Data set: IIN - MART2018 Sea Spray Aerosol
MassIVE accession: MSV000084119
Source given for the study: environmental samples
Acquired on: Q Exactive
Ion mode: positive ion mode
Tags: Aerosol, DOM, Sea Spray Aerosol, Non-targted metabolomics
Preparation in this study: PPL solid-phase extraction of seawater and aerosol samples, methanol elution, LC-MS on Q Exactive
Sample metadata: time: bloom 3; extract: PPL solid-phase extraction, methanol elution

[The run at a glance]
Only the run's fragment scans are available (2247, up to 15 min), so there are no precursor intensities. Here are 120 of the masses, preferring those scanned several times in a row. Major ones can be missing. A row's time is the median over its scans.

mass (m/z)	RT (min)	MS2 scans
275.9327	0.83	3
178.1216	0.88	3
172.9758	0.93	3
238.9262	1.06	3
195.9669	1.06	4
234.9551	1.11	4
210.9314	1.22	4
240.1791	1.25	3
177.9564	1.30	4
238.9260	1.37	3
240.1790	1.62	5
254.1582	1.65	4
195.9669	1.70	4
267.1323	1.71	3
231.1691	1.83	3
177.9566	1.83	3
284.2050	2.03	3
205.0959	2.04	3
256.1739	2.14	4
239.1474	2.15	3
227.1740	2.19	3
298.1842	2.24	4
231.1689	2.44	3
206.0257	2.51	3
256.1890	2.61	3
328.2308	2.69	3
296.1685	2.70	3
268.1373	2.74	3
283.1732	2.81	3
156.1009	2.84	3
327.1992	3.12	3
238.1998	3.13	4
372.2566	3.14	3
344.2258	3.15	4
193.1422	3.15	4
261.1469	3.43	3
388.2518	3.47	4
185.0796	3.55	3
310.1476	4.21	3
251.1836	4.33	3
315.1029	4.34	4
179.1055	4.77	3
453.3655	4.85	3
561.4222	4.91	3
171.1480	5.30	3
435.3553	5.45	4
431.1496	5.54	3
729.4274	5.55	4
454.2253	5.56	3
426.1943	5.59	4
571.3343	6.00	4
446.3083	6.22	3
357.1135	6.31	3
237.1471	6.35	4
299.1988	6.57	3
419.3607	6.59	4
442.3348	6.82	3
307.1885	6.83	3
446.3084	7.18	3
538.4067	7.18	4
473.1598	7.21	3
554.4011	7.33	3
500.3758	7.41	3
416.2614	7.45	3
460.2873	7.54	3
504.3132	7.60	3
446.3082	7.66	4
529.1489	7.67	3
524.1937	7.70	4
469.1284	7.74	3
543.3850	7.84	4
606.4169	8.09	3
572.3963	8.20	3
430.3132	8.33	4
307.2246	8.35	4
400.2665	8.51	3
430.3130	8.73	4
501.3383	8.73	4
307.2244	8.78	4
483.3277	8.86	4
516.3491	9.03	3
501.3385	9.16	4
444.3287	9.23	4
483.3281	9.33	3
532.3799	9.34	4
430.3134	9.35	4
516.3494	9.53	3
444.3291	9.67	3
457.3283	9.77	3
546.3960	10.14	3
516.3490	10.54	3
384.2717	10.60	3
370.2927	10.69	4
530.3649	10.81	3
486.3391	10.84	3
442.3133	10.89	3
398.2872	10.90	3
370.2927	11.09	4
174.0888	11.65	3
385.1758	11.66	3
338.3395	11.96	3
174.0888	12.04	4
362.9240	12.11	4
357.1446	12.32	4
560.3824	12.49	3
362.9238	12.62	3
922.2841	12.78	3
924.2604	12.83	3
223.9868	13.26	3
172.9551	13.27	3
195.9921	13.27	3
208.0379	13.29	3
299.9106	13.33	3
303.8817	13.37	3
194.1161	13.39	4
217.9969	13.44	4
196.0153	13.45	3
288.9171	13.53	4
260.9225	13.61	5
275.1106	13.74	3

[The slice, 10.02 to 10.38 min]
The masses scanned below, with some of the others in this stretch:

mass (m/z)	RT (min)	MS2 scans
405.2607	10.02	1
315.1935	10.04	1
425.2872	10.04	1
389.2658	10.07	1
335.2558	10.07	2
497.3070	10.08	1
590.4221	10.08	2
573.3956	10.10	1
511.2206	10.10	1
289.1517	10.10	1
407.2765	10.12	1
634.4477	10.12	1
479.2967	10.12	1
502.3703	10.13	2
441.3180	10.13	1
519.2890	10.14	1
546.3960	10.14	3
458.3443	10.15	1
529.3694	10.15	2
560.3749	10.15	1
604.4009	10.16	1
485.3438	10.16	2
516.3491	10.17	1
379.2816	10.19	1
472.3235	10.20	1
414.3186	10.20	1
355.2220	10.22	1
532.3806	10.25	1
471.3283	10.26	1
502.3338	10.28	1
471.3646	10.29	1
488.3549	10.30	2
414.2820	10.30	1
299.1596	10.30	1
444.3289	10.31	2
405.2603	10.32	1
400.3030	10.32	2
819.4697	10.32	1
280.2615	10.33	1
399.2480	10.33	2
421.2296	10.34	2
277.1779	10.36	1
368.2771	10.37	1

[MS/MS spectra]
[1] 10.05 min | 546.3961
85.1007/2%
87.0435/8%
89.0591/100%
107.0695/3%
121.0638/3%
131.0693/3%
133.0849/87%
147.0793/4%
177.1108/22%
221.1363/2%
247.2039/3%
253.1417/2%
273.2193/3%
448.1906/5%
Likely formula C29H52O8 ([M+NH4]+, ion C29H56NO8+). Confidence 0.98. Class: Benzene and substituted derivatives.
Possible structures for C29H52O8 [M+NH4]+ (probability):
- CCCCCCC(C)(C)c1ccc(OCCOCCOCCOCCOCCOCCOCCO)cc1: 31%
- CCCCCCCCCc1ccc(OCCOCCOCCOCCOCCOCCOCCO)cc1: 23%
- something else: 46%
Peaks:
- m/z 87.0435 C4H7O2+

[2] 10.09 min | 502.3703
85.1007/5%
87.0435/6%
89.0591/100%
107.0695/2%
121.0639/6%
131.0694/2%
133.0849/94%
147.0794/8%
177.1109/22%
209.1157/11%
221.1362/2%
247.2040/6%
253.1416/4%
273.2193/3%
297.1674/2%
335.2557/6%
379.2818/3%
Composition C27H52NO7+; not identified further. Confidence 0.99. Class: Benzene and substituted derivatives.
Peaks:
- m/z 253.1416 C14H21O4+
- m/z 247.2040 C17H27O+
- m/z 209.1157 C12H17O3+
- m/z 147.0794 C10H11O+
- m/z 121.0639 C8H9O+
- m/z 87.0435 C4H7O2+
- m/z 85.1007 C6H13+

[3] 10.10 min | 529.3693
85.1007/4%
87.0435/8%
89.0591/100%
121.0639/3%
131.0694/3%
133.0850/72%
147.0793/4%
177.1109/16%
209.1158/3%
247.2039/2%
Comes out with scan 1, and the two masses fit one molecule, C29H52O8, as [M+NH4]+ there and [M+H]+ here. That would make the ion C29H53O8+.
Peaks:
- m/z 147.0793 C10H11O+
- m/z 87.0435 C4H7O2+
- m/z 85.1007 C6H13+

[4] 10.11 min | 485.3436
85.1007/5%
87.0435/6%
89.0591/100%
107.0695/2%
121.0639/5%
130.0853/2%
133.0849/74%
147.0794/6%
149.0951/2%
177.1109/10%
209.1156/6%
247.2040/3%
Tentatively CCCCCCCCCc1ccc(OCCOCCOCCOCCOCCOCCO)cc1 or a related isomer (C27H48O7, [M+H]+). Confidence 0.50. Class: Benzene and substituted derivatives.
Possible structures for C27H48O7 [M+H]+ (probability):
- CCCCCCCCCc1ccc(OCCOCCOCCOCCOCCOCCO)cc1: 11%
- CCCCCCC(C)(C)c1ccc(OCCOCCOCCOCCOCCOCCO)cc1: 11%
- something else: 78%
Peaks:
- m/z 209.1156 C12H17O3+
- m/z 147.0794 C10H11O+
- m/z 121.0639 C8H9O+
- m/z 87.0435 C4H7O2+
- m/z 85.1007 C6H13+

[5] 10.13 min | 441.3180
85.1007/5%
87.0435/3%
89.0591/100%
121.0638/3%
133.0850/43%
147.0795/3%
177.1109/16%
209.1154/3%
Likely formula C25H44O6 ([M+H]+, ion C25H45O6+). Confidence 0.83. Class: Phenol ethers.
Possible structures for C25H44O6 [M+H]+ (probability):
- CCCCCCCCCc1ccc(OCCOCCOCCOCCOCCO)cc1: 47%
- CCCCCCCCCc1ccccc1OCCOCCOCCOCCOCCO: 4%
- something else: 49%
Peaks:
- m/z 85.1007 C6H13+

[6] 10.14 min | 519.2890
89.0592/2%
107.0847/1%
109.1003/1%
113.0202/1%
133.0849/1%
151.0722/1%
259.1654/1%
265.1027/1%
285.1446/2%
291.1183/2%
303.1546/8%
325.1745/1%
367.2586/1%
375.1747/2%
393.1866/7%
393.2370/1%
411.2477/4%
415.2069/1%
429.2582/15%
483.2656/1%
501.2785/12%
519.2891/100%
Likely formula C27H44O8 ([M+Na]+, ion C27H44NaO8+). Confidence 0.98.
Peaks:
- m/z 519.2891 C27H44NaO8+ (precursor)
- m/z 501.2785 C27H42NaO7+ (loss of H2O)
- m/z 429.2582 C24H38NaO5+ (loss of C3H6O3)
- m/z 415.2069 C22H32NaO6+
- m/z 411.2477 C24H36NaO4+
- m/z 393.1866 C19H30NaO7+
- m/z 375.1747 C19H28NaO6+
- m/z 367.2586 C23H36NaO2+
- m/z 325.1745 C19H26NaO3+
- m/z 303.1546 C16H24NaO4+
- m/z 291.1183 C14H20NaO5+
- m/z 285.1446 C16H22NaO3+
- m/z 265.1027 C12H18NaO5+
- m/z 259.1654 C15H24NaO2+
- m/z 151.0722 C7H12NaO2+
- m/z 109.1003 C8H13+

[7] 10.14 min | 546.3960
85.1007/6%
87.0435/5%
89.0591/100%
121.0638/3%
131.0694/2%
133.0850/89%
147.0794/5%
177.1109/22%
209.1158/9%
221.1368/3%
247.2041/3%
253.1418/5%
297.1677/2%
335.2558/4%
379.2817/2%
Likely formula C29H52O8 ([M+NH4]+, ion C29H56NO8+). Confidence 0.98. Class: Benzene and substituted derivatives.
Possible structures for C29H52O8 [M+NH4]+ (probability):
- CCCCCCC(C)(C)c1ccc(OCCOCCOCCOCCOCCOCCOCCO)cc1: 31%
- CCCCCCCCCc1ccc(OCCOCCOCCOCCOCCOCCOCCO)cc1: 23%
- something else: 46%
Peaks:
- m/z 253.1418 C14H21O4+
- m/z 209.1158 C12H17O3+
- m/z 147.0794 C10H11O+
- m/z 87.0435 C4H7O2+
- m/z 85.1007 C6H13+

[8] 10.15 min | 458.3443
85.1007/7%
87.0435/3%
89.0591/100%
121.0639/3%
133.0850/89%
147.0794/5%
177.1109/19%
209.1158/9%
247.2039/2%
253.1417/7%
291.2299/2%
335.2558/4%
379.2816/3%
Tentatively CCCCCCCCCc1ccc(OCCOCCOCCOCCOCCO)cc1 or a related isomer (C25H44O6, [M+NH4]+). Confidence 0.52. Class: Benzene and substituted derivatives.
Possible structures for C25H44O6 [M+NH4]+ (probability):
- CCCCCCCCCc1ccc(OCCOCCOCCOCCOCCO)cc1: 34%
- CCCCCCC(C)(C)c1ccc(OCCOCCOCCOCCOCCO)cc1: 27%
- something else: 39%
Peaks:
- m/z 209.1158 C12H17O3+
- m/z 147.0794 C10H11O+
- m/z 85.1007 C6H13+

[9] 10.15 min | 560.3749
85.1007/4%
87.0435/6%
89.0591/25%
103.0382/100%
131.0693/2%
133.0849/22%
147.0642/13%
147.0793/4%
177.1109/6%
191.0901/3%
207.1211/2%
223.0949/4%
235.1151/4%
Tentatively CCCCCCCCCc1ccc(OCCOCCOCCOCCOCCOCCOCC(=O)O)cc1 or a related isomer (C29H50O9, [M+NH4]+). Confidence 0.51.
Possible structures for C29H50O9 [M+NH4]+ (probability):
- CCCCCCCCCc1ccc(OCCOCCOCCOCCOCCOCCOCC(=O)O)cc1: 29%
- CCCCCCC(C)(C)c1ccc(OCCOCCOCCOCCOCCOCCOCC(=O)O)cc1 (in silico): 3%
- something else: 68%
Peaks:
- m/z 223.0949 C12H15O4+
- m/z 177.1109 C8H17O4+
- m/z 147.0793 C10H11O+
- m/z 147.0642 C6H11O4+
- m/z 133.0849 C6H13O3+
- m/z 103.0382 C4H7O3+
- m/z 89.0591 C4H9O2+
- m/z 87.0435 C4H7O2+
- m/z 85.1007 C6H13+

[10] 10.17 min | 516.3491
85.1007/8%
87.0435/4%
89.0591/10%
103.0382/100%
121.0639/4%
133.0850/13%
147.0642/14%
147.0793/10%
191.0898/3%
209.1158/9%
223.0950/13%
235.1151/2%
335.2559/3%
Ranked ion formulas (unconfirmed): C27H50NO8+ 0.80. Assuming C27H50NO8+: assigned ions: 223.0950 C12H15O4+, 209.1158 C12H17O3+, 147.0793 C10H11O+, 147.0642 C6H11O4+, 103.0382 C4H7O3+, 87.0435 C4H7O2+, 85.1007 C6H13+.

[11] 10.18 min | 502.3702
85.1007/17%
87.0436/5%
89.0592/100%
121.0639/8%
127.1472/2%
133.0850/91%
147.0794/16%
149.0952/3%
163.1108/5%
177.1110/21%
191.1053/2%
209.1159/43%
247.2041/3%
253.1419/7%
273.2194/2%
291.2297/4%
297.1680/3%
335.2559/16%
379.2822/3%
Likely formula C27H48O7 ([M+NH4]+, ion C27H52NO7+). Confidence 0.99. Class: Benzene and substituted derivatives.
Possible structures for C27H48O7 [M+NH4]+ (probability):
- CCCCCCC(C)(C)c1ccc(OCCOCCOCCOCCOCCOCCO)cc1: 19%
- CCCCCCCCCc1ccc(OCCOCCOCCOCCOCCOCCO)cc1: 11%
- something else: 70%
Peaks:
- m/z 253.1419 C14H21O4+
- m/z 209.1159 C12H17O3+
- m/z 163.1108 C11H15O+
- m/z 147.0794 C10H11O+
- m/z 121.0639 C8H9O+
- m/z 87.0436 C4H7O2+
- m/z 85.1007 C6H13+

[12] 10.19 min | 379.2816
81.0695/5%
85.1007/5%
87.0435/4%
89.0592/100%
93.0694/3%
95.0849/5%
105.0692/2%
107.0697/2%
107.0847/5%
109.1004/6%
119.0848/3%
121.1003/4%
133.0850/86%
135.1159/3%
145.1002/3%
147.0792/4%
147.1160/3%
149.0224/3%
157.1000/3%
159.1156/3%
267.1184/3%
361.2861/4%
By mass alone: 133.0850 C6H13O3+, 109.1004 C8H13+, 95.0849 C7H11+, 89.0592 C4H9O2+.

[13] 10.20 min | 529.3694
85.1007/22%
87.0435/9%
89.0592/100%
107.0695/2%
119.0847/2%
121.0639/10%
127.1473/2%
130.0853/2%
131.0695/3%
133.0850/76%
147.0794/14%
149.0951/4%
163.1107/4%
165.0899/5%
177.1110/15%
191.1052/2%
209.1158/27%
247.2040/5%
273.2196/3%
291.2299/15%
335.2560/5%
Comes out with scan 1, and together they fit one molecule, C29H52O8, as [M+NH4]+ there and [M+H]+ here. So this ion is probably C29H53O8+.
Possible structures for C29H52O8 [M+H]+ (probability):
- CCCCCCCCCc1ccc(OCCOCCOCCOCCOCCOCCOCCO)cc1: 11%
- CCCCCCC(C)(C)c1ccc(OCCOCCOCCOCCOCCOCCOCCO)cc1: 7%
- something else: 82%
Peaks:
- m/z 335.2560 C21H35O3+
- m/z 291.2299 C19H31O2+
- m/z 247.2040 C17H27O+
- m/z 209.1158 C12H17O3+
- m/z 165.0899 C10H13O2+
- m/z 163.1107 C11H15O+
- m/z 149.0951 C10H13O+
- m/z 147.0794 C10H11O+
- m/z 121.0639 C8H9O+
- m/z 87.0435 C4H7O2+
- m/z 85.1007 C6H13+

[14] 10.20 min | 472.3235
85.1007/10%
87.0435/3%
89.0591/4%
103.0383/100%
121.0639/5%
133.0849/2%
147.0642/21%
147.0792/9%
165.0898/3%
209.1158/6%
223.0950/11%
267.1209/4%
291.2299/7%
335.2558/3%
Likely formula C25H42O7 ([M+NH4]+, ion C25H46NO7+). Confidence 0.99.
Peaks:
- m/z 291.2299 C19H31O2+
- m/z 223.0950 C12H15O4+
- m/z 209.1158 C12H17O3+
- m/z 147.0792 C10H11O+
- m/z 147.0642 C6H11O4+
- m/z 121.0639 C8H9O+
- m/z 103.0383 C4H7O3+
- m/z 85.1007 C6H13+

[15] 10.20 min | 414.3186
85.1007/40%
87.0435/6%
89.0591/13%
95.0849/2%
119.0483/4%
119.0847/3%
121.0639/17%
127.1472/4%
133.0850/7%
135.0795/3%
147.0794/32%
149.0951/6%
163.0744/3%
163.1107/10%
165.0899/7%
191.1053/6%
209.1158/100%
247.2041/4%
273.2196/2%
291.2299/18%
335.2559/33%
Likely formula C23H40O5 ([M+NH4]+, ion C23H44NO5+). Confidence 1.00.
Peaks:
- m/z 335.2559 C21H35O3+
- m/z 209.1158 C12H17O3+
- m/z 191.1053 C12H15O2+
- m/z 165.0899 C10H13O2+
- m/z 163.1107 C11H15O+
- m/z 149.0951 C10H13O+
- m/z 147.0794 C10H11O+
- m/z 121.0639 C8H9O+
- m/z 87.0435 C4H7O2+
- m/z 85.1007 C6H13+

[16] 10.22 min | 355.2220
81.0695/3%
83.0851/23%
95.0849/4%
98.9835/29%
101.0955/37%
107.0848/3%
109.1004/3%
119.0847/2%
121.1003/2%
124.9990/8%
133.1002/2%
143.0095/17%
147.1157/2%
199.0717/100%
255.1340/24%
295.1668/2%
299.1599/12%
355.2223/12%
Likely formula C16H35O6P ([M+H]+, ion C16H36O6P+). Confidence 0.98. Class: Organic phosphoric acids and derivatives.
Possible structures for C16H35O6P [M+H]+ (probability):
- CCCCOCCOP(=O)(OCCCC)OCCOCCCC (in silico): 22%
- something else: 78%
Peaks:
- m/z 355.2223 C16H36O6P+ (precursor)
- m/z 299.1599 C12H28O6P+ (loss of C4H8)
- m/z 255.1340 C10H24O5P+
- m/z 199.0717 C6H16O5P+
- m/z 143.0095 C2H8O5P+
- m/z 124.9990 C2H6O4P+
- m/z 101.0955 C6H13O+
- m/z 98.9835 H4O4P+
- m/z 83.0851 C6H11+

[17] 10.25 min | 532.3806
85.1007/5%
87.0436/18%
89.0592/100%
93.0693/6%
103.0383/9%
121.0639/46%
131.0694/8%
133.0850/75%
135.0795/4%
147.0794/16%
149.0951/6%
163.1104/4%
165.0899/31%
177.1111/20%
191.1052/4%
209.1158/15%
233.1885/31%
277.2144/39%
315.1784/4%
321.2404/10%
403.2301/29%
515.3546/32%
Likely CC(C)(C)CC(C)(C)c1ccc(OCCOCCOCCOCCOCCOCCOCCO)cc1 (C28H50O8, [M+NH4]+). Confidence 0.78. Class: Benzene and substituted derivatives.
Possible structures for C28H50O8 [M+NH4]+ (probability):
- CC(C)(C)CC(C)(C)c1ccc(OCCOCCOCCOCCOCCOCCOCCO)cc1: 78%
- something else: 22%
Peaks:
- m/z 515.3546 C28H51O8+ (loss of NH3)
- m/z 403.2301 C20H35O8+ from *c1ccc(OCCOCCOCCOCCOCCOCCOCCO)cc1
- m/z 315.1784 C16H27O6+
- m/z 277.2144 C18H29O2+ from *CCOCCOc1ccc(C(C)(C)CC(C)(C)C)cc1
- m/z 233.1885 C16H25O+ from *CCOc1ccc(C(C)(C)CC(C)(C)C)cc1
- m/z 209.1158 C12H17O3+
- m/z 191.1052 C12H15O2+
- m/z 165.0899 C10H13O2+
- m/z 149.0951 C10H13O+
- m/z 147.0794 C10H11O+
- m/z 135.0795 C9H11O+
- m/z 131.0694 C6H11O3+
- m/z 121.0639 C8H9O+
- m/z 103.0383 C4H7O3+
- m/z 93.0693 C7H9+
- m/z 87.0436 C4H7O2+
- m/z 85.1007 C6H13+

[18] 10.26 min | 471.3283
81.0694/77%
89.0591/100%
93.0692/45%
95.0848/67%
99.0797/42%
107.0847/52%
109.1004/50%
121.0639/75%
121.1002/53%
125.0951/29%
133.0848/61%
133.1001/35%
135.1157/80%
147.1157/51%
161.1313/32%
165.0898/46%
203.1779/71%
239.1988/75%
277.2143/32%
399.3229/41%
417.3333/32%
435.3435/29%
Composition C26H47O7+; not identified further. Another ion of the same compound would help confirm this. Confidence 0.94.
Peaks:
- m/z 277.2143 C18H29O2+
- m/z 239.1988 C15H27O2+
- m/z 203.1779 C15H23+
- m/z 165.0898 C10H13O2+
- m/z 161.1313 C12H17+
- m/z 147.1157 C11H15+
- m/z 135.1157 C10H15+
- m/z 133.1001 C10H13+
- m/z 125.0951 C8H13O+
- m/z 121.1002 C9H13+
- m/z 121.0639 C8H9O+
- m/z 109.1004 C8H13+
- m/z 107.0847 C8H11+
- m/z 99.0797 C6H11O+
- m/z 95.0848 C7H11+
- m/z 93.0692 C7H9+
- m/z 81.0694 C6H9+

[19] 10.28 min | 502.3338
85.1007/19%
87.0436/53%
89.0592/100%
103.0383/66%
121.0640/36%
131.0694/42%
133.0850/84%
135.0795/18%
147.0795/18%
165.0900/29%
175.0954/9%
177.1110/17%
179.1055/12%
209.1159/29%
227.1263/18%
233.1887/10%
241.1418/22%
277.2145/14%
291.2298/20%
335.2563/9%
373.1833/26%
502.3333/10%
Likely formula C26H44O8 ([M+NH4]+, ion C26H48NO8+). Confidence 0.75.
Possible structures for C26H44O8 [M+NH4]+ (probability):
- CC(C)(C)CC(C)(C)c1ccc(OCCOCCOCCOCCOCCOCC(=O)O)cc1: 43%
- CCCCCC(C)(C)c1ccc(OCCOCCOCCOCCOCCOCC(=O)O)cc1: 8%
- CCCCCCCCc1ccc(OCCOCCOCCOCCOCCOCC(=O)O)cc1: 4%
- something else: 45%
Peaks:
- m/z 502.3333 C26H48NO8+ (precursor)
- m/z 373.1833 C18H29O8+
- m/z 335.2563 C21H35O3+
- m/z 291.2298 C19H31O2+
- m/z 277.2145 C18H29O2+
- m/z 241.1418 C13H21O4+
- m/z 233.1887 C16H25O+
- m/z 227.1263 C12H19O4+
- m/z 209.1159 C12H17O3+
- m/z 179.1055 C11H15O2+
- m/z 177.1110 C8H17O4+
- m/z 175.0954 C8H15O4+
- m/z 165.0900 C10H13O2+
- m/z 147.0795 C10H11O+
- m/z 135.0795 C9H11O+
- m/z 133.0850 C6H13O3+
- m/z 131.0694 C6H11O3+
- m/z 121.0640 C8H9O+
- m/z 103.0383 C4H7O3+
- m/z 89.0592 C4H9O2+
- m/z 87.0436 C4H7O2+
- m/z 85.1007 C6H13+

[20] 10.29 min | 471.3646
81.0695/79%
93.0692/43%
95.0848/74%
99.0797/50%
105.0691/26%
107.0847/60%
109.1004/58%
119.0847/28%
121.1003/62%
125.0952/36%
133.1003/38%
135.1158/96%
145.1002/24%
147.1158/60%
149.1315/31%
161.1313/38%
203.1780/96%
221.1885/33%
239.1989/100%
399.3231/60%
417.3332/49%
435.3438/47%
Likely formula C27H50O6 ([M+H]+, ion C27H51O6+). Confidence 0.86.
Peaks:
- m/z 435.3438 C27H47O4+ (loss of 2 H2O)
- m/z 417.3332 C27H45O3+ (loss of 3 H2O)
- m/z 399.3231 C27H43O2+
- m/z 239.1989 C15H27O2+
- m/z 221.1885 C15H25O+
- m/z 203.1780 C15H23+
- m/z 161.1313 C12H17+
- m/z 149.1315 C11H17+
- m/z 147.1158 C11H15+
- m/z 145.1002 C11H13+
- m/z 135.1158 C10H15+
- m/z 133.1003 C10H13+
- m/z 125.0952 C8H13O+
- m/z 121.1003 C9H13+
- m/z 119.0847 C9H11+
- m/z 109.1004 C8H13+
- m/z 107.0847 C8H11+
- m/z 105.0691 C8H9+
- m/z 99.0797 C6H11O+
- m/z 95.0848 C7H11+
- m/z 93.0692 C7H9+
- m/z 81.0695 C6H9+

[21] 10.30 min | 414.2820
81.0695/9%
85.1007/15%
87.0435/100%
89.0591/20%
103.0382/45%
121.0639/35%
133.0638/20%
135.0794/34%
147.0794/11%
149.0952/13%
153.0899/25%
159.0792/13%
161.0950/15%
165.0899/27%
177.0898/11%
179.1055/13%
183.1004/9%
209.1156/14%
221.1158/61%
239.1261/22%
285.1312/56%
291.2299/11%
Composition C22H40NO6+; not identified further. Confidence 0.93.
Peaks:
- m/z 291.2299 C19H31O2+
- m/z 285.1312 C14H21O6+
- m/z 239.1261 C13H19O4+
- m/z 221.1158 C13H17O3+
- m/z 209.1156 C12H17O3+
- m/z 183.1004 C10H15O3+
- m/z 179.1055 C11H15O2+
- m/z 177.0898 C11H13O2+
- m/z 165.0899 C10H13O2+
- m/z 161.0950 C11H13O+
- m/z 159.0792 C11H11O+
- m/z 153.0899 C9H13O2+
- m/z 149.0952 C10H13O+
- m/z 147.0794 C10H11O+
- m/z 135.0794 C9H11O+
- m/z 133.0638 C9H9O+
- m/z 121.0639 C8H9O+
- m/z 103.0382 C4H7O3+
- m/z 87.0435 C4H7O2+
- m/z 85.1007 C6H13+
- m/z 81.0695 C6H9+

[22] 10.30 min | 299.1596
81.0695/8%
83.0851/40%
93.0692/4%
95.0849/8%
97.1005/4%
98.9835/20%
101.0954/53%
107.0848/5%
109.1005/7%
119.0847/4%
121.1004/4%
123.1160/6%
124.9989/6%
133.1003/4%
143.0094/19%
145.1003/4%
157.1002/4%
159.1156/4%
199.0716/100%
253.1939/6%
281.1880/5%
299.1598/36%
[M+H]+ of C12H27O6P; probably Bis(2-butoxyethyl) hydrogen phosphate, CCCCOCCOP(=O)(O)OCCOCCCC or a near isomer. Confidence 0.83. Class: Organic phosphoric acids and derivatives.
Possible structures for C12H27O6P [M+H]+ (probability):
- Bis(2-butoxyethyl) hydrogen phosphate, CCCCOCCOP(=O)(O)OCCOCCCC: 27%
- something else: 73%
Peaks:
- m/z 299.1598 C12H28O6P+ (precursor)
- m/z 199.0716 C6H16O5P+
- m/z 157.1002 C12H13+
- m/z 145.1003 C11H13+
- m/z 143.0094 C2H8O5P+
- m/z 124.9989 C2H6O4P+
- m/z 123.1160 C9H15+
- m/z 119.0847 C9H11+
- m/z 109.1005 C8H13+
- m/z 107.0848 C8H11+
- m/z 101.0954 C6H13O+
- m/z 98.9835 H4O4P+
- m/z 95.0849 C7H11+
- m/z 83.0851 C6H11+
- m/z 81.0695 C6H9+

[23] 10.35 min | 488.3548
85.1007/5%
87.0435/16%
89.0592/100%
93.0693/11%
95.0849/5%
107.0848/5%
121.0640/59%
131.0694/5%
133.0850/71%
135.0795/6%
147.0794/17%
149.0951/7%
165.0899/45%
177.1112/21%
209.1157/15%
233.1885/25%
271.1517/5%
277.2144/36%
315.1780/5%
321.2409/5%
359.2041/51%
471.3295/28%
Likely CC(C)(C)CC(C)(C)c1ccc(OCCOCCOCCOCCOCCOCCO)cc1 (C26H46O7, [M+NH4]+). Confidence 0.77. Class: Benzene and substituted derivatives.
Possible structures for C26H46O7 [M+NH4]+ (probability):
- CC(C)(C)CC(C)(C)c1ccc(OCCOCCOCCOCCOCCOCCO)cc1: 77%
- something else: 23%
Peaks:
- m/z 471.3295 C26H47O7+ (loss of NH3)
- m/z 359.2041 C18H31O7+ from *c1ccc(OCCOCCOCCOCCOCCOCCO)cc1
- m/z 315.1780 C16H27O6+
- m/z 271.1517 C14H23O5+
- m/z 233.1885 C16H25O+ from *CCOc1ccc(C(C)(C)CC(C)(C)C)cc1
- m/z 209.1157 C12H17O3+
- m/z 165.0899 C10H13O2+
- m/z 149.0951 C10H13O+
- m/z 147.0794 C10H11O+
- m/z 135.0795 C9H11O+
- m/z 131.0694 C6H11O3+
- m/z 121.0640 C8H9O+
- m/z 107.0848 C8H11+
- m/z 95.0849 C7H11+
- m/z 93.0693 C7H9+
- m/z 87.0435 C4H7O2+
- m/z 85.1007 C6H13+

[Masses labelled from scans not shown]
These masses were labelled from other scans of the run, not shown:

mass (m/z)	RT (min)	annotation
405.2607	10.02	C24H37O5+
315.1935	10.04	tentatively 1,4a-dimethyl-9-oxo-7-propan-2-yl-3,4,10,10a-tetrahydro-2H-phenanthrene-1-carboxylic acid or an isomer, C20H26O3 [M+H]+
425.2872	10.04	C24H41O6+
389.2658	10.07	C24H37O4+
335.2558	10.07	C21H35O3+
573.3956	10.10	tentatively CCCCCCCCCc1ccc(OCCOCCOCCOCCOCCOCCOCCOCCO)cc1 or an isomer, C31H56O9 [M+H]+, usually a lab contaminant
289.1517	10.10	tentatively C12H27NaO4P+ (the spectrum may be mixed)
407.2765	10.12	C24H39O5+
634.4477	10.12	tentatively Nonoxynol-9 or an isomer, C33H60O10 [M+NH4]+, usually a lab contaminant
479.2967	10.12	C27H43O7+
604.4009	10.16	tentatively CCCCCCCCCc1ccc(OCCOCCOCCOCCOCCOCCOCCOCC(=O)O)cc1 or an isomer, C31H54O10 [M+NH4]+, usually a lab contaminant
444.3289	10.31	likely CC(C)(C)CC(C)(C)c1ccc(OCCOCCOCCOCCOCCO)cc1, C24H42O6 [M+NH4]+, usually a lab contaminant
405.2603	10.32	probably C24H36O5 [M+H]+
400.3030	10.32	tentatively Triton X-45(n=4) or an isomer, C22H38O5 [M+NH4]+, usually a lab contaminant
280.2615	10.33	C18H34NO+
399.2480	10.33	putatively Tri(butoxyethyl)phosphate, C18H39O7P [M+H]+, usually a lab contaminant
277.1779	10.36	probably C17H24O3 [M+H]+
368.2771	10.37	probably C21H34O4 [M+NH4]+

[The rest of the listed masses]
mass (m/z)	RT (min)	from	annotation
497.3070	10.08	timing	probably [M+H]+ of the molecule that gives 519.2890 (C27H44O8)
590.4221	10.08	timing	probably [M+NH4]+ of the molecule that gives 573.3956 (tentatively CCCCCCCCCc1ccc(OCCOCCOCCOCCOCCOCCOCCOCCO)cc1 or an isomer), usually a lab contaminant
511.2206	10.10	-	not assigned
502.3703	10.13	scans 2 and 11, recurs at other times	probably C27H48O7 [M+NH4]+ (perhaps background, or a peak's tail)
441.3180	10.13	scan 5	probably C25H44O6 [M+H]+, in a PEG-type series, so probably a contaminant
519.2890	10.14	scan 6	probably C27H44O8 [M+Na]+
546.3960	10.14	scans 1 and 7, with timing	probably [M+NH4]+ of the molecule that gives 529.3694 (C29H52O8), in a PEG-type series, so probably a contaminant
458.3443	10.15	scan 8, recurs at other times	tentatively CCCCCCCCCc1ccc(OCCOCCOCCOCCOCCO)cc1 or an isomer, C25H44O6 [M+NH4]+, usually a lab contaminant (perhaps background, or a peak's tail)
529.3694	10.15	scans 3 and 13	probably C29H52O8 [M+H]+, in a PEG-type series, so probably a contaminant
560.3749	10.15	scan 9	tentatively CCCCCCCCCc1ccc(OCCOCCOCCOCCOCCOCCOCC(=O)O)cc1 or an isomer, C29H50O9 [M+NH4]+, usually a lab contaminant
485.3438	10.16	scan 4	tentatively CCCCCCCCCc1ccc(OCCOCCOCCOCCOCCOCCO)cc1 or an isomer, C27H48O7 [M+H]+, usually a lab contaminant
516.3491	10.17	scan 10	not assigned
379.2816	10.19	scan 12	not assigned
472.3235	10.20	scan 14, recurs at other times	probably C25H42O7 [M+NH4]+ (perhaps background, or a peak's tail)
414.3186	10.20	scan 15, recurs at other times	probably C23H40O5 [M+NH4]+ (perhaps background, or a peak's tail)
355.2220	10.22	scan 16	probably C16H35O6P [M+H]+
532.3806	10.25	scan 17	likely CC(C)(C)CC(C)(C)c1ccc(OCCOCCOCCOCCOCCOCCOCCO)cc1, C28H50O8 [M+NH4]+, usually a lab contaminant
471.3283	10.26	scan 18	probably C26H47O7+
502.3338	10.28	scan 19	probably C26H44O8 [M+NH4]+
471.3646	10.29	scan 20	probably C27H50O6 [M+H]+
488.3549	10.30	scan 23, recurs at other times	likely CC(C)(C)CC(C)(C)c1ccc(OCCOCCOCCOCCOCCOCCO)cc1, C26H46O7 [M+NH4]+, usually a lab contaminant (perhaps background, or a peak's tail)
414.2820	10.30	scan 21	C22H40NO6+
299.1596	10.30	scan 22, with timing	likely Bis(2-butoxyethyl) hydrogen phosphate or an isomer, C12H27O6P [M+H]+, usually a lab contaminant, though it may just be [M+Na]+ of the molecule that gives 277.1779 (C17H24O3)
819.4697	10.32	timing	probably [2M+Na]+ of the molecule that gives 399.2480 (putatively Tri(butoxyethyl)phosphate), usually a lab contaminant
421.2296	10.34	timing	probably [M+Na]+ of the molecule that gives 399.2480 (putatively Tri(butoxyethyl)phosphate), usually a lab contaminant

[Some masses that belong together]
- At 10.10 min, 2 masses probably come from one molecule, tentatively CCCCCCCCCc1ccc(OCCOCCOCCOCCOCCOCCOCCOCCO)cc1 or an isomer (C31H56O9), usually a lab contaminant: 573.3956 [M+H]+ and 590.4221 [M+NH4]+.
- At 10.14 min, 2 masses probably come from one molecule, C27H44O8: 519.2890 [M+Na]+ and 497.3070 [M+H]+.
- At 10.15 min, 2 masses probably come from one molecule, C29H52O8, in a PEG-type series, so probably a contaminant: 529.3694 [M+H]+ and 546.3960 [M+NH4]+.
- At 10.33 min, 3 masses probably come from one molecule, putatively Tri(butoxyethyl)phosphate (C18H39O7P), usually a lab contaminant: 399.2480 [M+H]+, 421.2296 [M+Na]+ and 819.4697 [2M+Na]+.